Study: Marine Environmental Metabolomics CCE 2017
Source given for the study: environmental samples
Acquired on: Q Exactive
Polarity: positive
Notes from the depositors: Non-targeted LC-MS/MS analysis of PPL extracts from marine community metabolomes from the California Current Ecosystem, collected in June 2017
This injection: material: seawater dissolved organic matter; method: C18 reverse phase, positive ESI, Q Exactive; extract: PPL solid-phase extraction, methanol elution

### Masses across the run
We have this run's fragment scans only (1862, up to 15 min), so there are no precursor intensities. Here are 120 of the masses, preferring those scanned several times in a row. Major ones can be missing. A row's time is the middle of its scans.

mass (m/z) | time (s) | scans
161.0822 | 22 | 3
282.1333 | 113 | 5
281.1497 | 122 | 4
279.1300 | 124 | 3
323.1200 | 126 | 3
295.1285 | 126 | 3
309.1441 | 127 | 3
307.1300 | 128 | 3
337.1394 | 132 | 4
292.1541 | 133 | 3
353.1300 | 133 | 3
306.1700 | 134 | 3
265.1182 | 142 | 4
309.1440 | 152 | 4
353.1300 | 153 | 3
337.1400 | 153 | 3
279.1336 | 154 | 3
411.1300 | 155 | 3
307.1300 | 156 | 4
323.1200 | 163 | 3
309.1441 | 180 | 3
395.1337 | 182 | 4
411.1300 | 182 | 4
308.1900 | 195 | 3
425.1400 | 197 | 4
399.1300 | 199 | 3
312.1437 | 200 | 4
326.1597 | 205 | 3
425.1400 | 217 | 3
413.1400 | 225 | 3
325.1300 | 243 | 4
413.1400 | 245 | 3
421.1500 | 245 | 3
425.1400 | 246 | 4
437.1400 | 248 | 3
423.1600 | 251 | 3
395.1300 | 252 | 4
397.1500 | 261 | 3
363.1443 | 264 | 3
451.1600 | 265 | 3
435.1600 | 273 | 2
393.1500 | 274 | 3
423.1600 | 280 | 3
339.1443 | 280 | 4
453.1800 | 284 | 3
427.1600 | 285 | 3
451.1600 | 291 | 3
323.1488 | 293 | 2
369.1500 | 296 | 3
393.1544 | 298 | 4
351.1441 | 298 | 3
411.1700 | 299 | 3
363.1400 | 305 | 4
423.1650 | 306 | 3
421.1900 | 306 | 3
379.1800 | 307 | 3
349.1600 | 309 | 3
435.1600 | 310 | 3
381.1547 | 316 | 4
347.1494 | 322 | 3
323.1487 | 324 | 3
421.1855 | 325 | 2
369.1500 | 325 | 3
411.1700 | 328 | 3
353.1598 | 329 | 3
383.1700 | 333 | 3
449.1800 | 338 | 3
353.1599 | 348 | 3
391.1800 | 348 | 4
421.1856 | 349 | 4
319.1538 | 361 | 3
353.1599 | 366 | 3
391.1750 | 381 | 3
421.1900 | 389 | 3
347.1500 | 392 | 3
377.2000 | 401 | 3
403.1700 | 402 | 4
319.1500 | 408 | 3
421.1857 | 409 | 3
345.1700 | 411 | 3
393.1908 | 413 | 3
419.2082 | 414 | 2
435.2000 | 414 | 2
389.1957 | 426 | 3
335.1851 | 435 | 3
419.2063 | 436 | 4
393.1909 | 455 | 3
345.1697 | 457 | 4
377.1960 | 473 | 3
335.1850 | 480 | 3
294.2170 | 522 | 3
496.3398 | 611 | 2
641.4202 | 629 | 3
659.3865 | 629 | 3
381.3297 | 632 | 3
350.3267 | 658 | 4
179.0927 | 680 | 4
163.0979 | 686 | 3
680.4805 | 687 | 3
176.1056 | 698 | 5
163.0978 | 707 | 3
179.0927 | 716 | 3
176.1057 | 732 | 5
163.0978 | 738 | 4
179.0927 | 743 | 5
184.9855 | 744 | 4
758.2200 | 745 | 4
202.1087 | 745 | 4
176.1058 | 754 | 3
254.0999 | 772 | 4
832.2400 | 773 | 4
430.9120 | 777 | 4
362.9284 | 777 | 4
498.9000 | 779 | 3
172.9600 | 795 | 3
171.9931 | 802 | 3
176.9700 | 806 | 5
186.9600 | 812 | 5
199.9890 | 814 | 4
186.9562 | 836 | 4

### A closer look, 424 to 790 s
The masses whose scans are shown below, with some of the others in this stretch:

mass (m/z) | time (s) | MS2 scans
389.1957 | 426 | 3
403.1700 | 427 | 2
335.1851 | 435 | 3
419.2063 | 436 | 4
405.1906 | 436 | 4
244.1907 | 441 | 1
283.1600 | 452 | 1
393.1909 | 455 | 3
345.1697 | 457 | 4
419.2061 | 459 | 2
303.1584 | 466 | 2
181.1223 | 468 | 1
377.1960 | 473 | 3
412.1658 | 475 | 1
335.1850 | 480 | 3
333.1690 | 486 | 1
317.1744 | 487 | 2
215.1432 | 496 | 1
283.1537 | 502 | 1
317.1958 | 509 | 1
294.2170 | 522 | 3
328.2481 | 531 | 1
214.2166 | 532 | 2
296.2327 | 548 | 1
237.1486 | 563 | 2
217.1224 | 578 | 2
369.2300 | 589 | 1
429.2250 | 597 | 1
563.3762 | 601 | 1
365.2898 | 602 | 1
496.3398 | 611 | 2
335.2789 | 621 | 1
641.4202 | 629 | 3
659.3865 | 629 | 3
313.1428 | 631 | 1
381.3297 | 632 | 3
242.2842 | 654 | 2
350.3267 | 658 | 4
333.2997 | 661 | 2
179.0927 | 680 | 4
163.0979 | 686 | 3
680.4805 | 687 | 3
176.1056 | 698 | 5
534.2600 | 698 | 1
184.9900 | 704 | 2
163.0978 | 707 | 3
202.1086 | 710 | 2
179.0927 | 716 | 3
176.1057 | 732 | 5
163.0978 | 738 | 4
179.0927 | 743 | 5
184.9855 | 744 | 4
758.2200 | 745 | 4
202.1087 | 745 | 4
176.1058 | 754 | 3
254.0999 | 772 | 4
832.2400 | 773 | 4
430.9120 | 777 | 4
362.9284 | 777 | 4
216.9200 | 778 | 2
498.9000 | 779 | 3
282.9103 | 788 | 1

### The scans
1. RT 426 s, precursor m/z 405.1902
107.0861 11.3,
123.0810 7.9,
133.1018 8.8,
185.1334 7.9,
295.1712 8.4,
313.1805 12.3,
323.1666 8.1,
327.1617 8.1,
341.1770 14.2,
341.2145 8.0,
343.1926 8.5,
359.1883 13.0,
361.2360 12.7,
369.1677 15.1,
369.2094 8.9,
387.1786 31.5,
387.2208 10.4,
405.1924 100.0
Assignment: Small ions: 123.0810 C8H11O+, 107.0861 C8H11+.

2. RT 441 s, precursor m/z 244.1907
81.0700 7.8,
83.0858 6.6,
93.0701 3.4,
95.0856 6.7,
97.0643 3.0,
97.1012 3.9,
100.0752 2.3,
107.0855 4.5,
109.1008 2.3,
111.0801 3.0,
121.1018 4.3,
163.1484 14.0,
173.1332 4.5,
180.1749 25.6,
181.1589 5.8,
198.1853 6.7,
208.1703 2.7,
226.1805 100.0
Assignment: Putatively N-Undecanoylglycine (C13H25NO3, [M+H]+): CCCCCCCCCCC(=O)NCC(=O)O Chain isomers are possible. (Organic acids and derivatives / Carboxylic acids and derivatives).
Annotated peaks: 81.0700 C6H9+; 83.0858 C6H11+; 95.0856 C7H11+; 97.1012 C7H13+; 107.0855 C8H11+; 111.0801 C7H11O+; 121.1018 C9H13+; 163.1484 C12H19+; 173.1332 C13H17+; 180.1749 C12H22N+; 181.1589 C12H21O+; 198.1853 C12H24NO+; 226.1805 C13H24NO2+

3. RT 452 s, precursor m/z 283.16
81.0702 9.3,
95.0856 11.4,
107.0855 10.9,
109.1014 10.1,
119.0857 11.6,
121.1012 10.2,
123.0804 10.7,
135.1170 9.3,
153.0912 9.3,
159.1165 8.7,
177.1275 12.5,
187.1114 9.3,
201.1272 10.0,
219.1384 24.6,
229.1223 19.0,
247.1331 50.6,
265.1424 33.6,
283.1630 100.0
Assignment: Small ions: 81.0702 C6H9+.

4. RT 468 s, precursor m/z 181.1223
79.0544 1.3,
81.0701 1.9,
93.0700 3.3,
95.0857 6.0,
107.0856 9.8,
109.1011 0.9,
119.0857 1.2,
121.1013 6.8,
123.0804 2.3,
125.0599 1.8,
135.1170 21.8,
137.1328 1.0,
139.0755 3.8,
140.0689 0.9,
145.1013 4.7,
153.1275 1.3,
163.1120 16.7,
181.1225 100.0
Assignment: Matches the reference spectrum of Dihydroactinidiolide. Formula C11H16O2, ion [M+H]+, structure CC1(C)CCCC2(C)OC(=O)C=C12. Belongs to Organoheterocyclic compounds / Benzofurans.
Annotated peaks: 79.0544 C6H7+; 81.0701 C6H9+; 93.0700 C7H9+; 95.0857 C7H11+; 107.0856 C8H11+; 109.1011 C8H13+; 119.0857 C9H11+; 121.1013 C9H13+; 123.0804 C8H11O+; 125.0599 C7H9O2+; 135.1170 C10H15+; 137.1328 C10H17+; 139.0755 C8H11O2+; 153.1275 C10H17O+; 163.1120 C11H15O+; 181.1225 precursor

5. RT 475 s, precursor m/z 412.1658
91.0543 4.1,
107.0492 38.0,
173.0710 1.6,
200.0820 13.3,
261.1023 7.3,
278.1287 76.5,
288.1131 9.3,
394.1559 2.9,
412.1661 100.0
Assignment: Putatively Coelenteramide (C25H21N3O3, [M+H]+): O=C(Cc1ccc(O)cc1)Nc1ncc(-c2ccc(O)cc2)nc1Cc1ccccc1.
Annotated peaks: 91.0543 C7H7+ benzyl/tropylium; 107.0492 C7H7O+ hydroxybenzyl; 200.0820 C11H10N3O+; 261.1023 C17H13N2O+; 278.1287 C17H16N3O+; 288.1131 C18H14N3O+; 394.1559 C25H20N3O2+; 412.1661 precursor

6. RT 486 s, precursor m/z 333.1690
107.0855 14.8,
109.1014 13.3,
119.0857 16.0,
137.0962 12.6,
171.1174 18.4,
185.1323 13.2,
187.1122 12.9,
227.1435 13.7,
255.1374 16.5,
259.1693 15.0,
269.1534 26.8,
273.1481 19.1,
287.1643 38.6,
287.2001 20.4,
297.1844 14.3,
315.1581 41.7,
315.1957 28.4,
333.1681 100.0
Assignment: Small ions: 171.1174 C13H15+, 137.0962 C9H13O+, 119.0857 C9H11+, 109.1014 C8H13+, 107.0855 C8H11+.

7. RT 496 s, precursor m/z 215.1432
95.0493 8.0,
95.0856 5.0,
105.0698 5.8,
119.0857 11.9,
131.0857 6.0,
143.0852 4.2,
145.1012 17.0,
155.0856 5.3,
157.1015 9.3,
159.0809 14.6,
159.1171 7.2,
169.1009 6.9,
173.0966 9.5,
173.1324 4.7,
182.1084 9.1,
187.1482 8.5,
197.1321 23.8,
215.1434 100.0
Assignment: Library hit: 8a-methyl-3,5-dimethylidene-dodecahydronaphtho[2,3-b]furan-2-one; C15H20O2; [M+H-H2O]+; C=C1C(=O)OC2CC3(C)CCCC(=C)C3CC12. (Lipids and lipid-like molecules > Prenol lipids).
Annotated peaks: 95.0856 C7H11+; 105.0698 C8H9+; 119.0857 C9H11+; 131.0857 C10H11+; 143.0852 C11H11+; 155.0856 C12H11+; 159.0809 C11H11O+; 159.1171 C12H15+; 169.1009 C13H13+; 173.0966 C12H13O+; 173.1324 C13H17+; 182.1084 C14H14+•; 187.1482 C14H19+; 197.1321 C15H17+; 215.1434 precursor

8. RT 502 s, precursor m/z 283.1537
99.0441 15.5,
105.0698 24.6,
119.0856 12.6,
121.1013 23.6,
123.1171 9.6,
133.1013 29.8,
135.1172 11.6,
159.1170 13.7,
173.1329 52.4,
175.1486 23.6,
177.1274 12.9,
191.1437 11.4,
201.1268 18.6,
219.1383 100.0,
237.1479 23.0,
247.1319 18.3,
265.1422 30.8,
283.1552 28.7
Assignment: Small ions: 173.1329 C13H17+, 159.1170 C12H15+, 135.1172 C10H15+, 133.1013 C10H13+, 123.1171 C9H15+, 121.1013 C9H13+, 119.0856 C9H11+, 105.0698 C8H9+, 99.0441 C5H7O2+.

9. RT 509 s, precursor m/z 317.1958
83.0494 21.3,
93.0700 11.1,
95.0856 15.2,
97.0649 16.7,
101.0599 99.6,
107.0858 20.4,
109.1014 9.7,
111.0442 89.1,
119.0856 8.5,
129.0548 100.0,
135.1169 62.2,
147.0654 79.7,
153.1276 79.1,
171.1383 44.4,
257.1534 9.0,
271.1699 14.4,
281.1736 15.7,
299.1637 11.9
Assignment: Small ions: 171.1383 C10H19O2+, 153.1276 C10H17O+, 147.0654 C6H11O4+, 135.1169 C10H15+, 129.0548 C6H9O3+, 111.0442 C6H7O2+, 109.1014 C8H13+, 107.0858 C8H11+, 101.0599 C5H9O2+, 97.0649 C6H9O+, 95.0856 C7H11+, 93.0700 C7H9+, 83.0494 C5H7O+.

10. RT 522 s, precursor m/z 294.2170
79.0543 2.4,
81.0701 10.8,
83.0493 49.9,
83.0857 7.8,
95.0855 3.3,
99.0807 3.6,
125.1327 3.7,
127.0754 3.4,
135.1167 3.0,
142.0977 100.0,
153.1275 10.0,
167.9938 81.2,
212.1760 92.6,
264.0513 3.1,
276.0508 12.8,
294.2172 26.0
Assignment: Small ions: 153.1275 C10H17O+, 142.0977 C6H12N3O+, 83.0857 C6H11+, 83.0493 C5H7O+, 81.0701 C6H9+.

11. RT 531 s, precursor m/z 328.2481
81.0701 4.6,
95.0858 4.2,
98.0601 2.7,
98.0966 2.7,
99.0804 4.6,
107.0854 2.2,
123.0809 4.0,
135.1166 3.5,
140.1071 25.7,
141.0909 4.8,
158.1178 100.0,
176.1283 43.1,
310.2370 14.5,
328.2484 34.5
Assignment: C18H33NO4, [M+H]+: CC(C)CC1NC(=O)CCCCCCCC(C)OC(=O)CC1O or an isomer (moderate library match).
Annotated peaks: 107.0854 C8H11+; 123.0809 C8H11O+; 135.1166 C10H15+; 140.1071 C8H14NO+; 158.1178 C8H16NO2+; 176.1283 C8H18NO3+; 310.2370 C18H32NO3+; 328.2484 precursor

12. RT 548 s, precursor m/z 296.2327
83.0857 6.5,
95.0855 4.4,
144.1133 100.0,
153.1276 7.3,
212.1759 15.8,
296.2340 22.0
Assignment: Small ions: 153.1276 C10H17O+, 144.1133 C6H14N3O+, 83.0857 C6H11+.

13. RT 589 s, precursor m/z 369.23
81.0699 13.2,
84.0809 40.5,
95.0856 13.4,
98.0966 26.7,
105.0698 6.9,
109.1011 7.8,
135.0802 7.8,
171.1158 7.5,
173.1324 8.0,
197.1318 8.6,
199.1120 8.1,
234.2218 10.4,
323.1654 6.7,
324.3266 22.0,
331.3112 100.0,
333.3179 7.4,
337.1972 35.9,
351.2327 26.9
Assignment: Small ions: 173.1324 C13H17+, 135.0802 C9H11O+, 109.1011 C8H13+, 105.0698 C8H9+, 98.0966 C6H12N+, 95.0856 C7H11+, 84.0809 C5H10N+, 81.0699 C6H9+.

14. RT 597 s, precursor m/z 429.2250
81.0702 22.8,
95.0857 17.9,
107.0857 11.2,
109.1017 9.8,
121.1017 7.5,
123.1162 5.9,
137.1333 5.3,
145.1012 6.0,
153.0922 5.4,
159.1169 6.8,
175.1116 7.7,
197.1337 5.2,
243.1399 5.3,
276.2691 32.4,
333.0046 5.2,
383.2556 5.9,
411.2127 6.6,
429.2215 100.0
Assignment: Small ions: 159.1169 C12H15+, 121.1017 C9H13+, 109.1017 C8H13+, 107.0857 C8H11+, 95.0857 C7H11+, 81.0702 C6H9+.

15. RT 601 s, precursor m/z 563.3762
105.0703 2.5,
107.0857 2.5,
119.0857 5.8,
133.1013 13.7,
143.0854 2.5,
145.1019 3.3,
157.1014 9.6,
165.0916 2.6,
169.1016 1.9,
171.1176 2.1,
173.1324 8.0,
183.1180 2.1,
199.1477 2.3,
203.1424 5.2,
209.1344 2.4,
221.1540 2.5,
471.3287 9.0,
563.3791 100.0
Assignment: Best ion formula, uncertain: C32H52NO7+. What was isolated is the M+1 isotope of that ion.

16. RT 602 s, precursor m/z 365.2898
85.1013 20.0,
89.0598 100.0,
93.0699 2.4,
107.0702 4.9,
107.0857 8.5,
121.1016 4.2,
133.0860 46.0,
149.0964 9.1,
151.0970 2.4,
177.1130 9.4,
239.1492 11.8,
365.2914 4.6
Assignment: Small ions: 149.0964 C10H13O+, 133.0860 C6H13O3+, 107.0857 C8H11+, 89.0598 C4H9O2+, 85.1013 C6H13+.

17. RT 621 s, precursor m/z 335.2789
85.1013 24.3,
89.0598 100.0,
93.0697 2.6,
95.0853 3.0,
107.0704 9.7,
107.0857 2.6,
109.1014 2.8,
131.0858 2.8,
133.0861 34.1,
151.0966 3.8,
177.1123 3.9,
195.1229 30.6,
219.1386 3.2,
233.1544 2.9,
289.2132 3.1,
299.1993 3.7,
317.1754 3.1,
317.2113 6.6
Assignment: Small ions: 133.0861 C6H13O3+, 107.0704 C4H11O3+, 89.0598 C4H9O2+, 85.1013 C6H13+.

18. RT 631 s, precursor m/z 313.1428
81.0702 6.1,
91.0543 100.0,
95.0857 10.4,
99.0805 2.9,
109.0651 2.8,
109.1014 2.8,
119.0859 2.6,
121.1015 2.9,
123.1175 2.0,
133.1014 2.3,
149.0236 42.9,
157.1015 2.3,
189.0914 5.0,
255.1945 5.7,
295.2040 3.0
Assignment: Small ions: 95.0857 C7H11+, 91.0543 C7H7+, 81.0702 C6H9+.

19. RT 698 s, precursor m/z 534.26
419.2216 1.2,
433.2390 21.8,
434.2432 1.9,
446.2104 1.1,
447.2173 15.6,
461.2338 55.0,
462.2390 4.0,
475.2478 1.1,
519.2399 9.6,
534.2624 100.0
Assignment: Not annotated.

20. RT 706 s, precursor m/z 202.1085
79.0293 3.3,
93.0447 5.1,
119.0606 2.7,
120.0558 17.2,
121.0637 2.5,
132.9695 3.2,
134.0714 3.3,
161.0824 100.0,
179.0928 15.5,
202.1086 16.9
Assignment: Small ions: 161.0824 C8H9N4+, 120.0558 C6H6N3+, 93.0447 C5H5N2+.

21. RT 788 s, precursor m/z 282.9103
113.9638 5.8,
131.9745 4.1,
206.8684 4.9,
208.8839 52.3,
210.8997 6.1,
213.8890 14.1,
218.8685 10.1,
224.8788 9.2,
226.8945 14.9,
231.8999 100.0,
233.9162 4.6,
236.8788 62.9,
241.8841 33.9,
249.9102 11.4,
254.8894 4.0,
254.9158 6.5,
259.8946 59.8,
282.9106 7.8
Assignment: Likely inorganic or metal-containing ion.

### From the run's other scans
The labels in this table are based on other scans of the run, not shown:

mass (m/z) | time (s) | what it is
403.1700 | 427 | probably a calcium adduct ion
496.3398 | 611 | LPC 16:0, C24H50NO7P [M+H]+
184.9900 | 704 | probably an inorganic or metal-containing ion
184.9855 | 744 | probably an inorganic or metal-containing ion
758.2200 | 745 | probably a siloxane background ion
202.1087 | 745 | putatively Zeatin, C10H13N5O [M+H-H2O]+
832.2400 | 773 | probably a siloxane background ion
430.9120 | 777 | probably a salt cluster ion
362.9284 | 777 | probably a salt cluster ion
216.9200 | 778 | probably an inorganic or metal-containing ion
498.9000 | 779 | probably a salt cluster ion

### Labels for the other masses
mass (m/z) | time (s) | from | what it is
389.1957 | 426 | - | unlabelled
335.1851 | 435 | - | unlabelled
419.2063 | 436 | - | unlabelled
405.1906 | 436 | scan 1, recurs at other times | unlabelled (perhaps background, or a peak's tail)
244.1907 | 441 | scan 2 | putatively N-Undecanoylglycine or an isomer, C13H25NO3 [M+H]+
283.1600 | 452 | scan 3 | unlabelled
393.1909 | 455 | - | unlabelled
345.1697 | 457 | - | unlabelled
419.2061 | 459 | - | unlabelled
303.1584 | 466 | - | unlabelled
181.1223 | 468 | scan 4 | putatively Dihydroactinidiolide, C11H16O2 [M+H]+
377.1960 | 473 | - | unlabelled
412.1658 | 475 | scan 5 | putatively Coelenteramide, C25H21N3O3 [M+H]+
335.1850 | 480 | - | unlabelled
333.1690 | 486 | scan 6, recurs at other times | unlabelled (perhaps background, or a peak's tail)
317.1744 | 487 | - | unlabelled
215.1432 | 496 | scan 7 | putatively 8a-methyl-3,5-dimethylidene-dodecahydronaphtho[2,3-b]furan-2-one, C15H20O2 [M+H-H2O]+
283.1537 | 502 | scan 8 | unlabelled
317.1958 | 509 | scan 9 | unlabelled
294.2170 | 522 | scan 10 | unlabelled
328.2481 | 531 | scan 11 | tentatively CC(C)CC1NC(=O)CCCCCCCC(C)OC(=O)CC1O or an isomer, C18H33NO4 [M+H]+
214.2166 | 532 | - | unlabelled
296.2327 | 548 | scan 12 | unlabelled
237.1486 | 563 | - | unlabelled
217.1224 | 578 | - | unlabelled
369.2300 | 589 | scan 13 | unlabelled
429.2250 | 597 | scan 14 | unlabelled
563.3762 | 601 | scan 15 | perhaps an isotope peak of C32H52NO7+
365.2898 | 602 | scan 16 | unlabelled
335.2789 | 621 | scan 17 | unlabelled
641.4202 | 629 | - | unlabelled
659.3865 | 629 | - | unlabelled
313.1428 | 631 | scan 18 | unlabelled
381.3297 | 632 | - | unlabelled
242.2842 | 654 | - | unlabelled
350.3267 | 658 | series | likely a PEG-type polymer or detergent, in a series with steps of C2H4O
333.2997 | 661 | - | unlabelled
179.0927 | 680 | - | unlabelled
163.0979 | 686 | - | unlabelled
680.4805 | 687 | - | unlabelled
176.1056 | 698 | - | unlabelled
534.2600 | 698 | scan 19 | unlabelled
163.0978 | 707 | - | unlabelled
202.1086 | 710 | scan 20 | unlabelled
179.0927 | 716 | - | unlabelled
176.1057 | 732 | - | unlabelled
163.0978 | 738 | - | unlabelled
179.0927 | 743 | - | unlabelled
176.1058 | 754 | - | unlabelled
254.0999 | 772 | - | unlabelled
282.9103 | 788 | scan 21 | probably an inorganic or metal-containing ion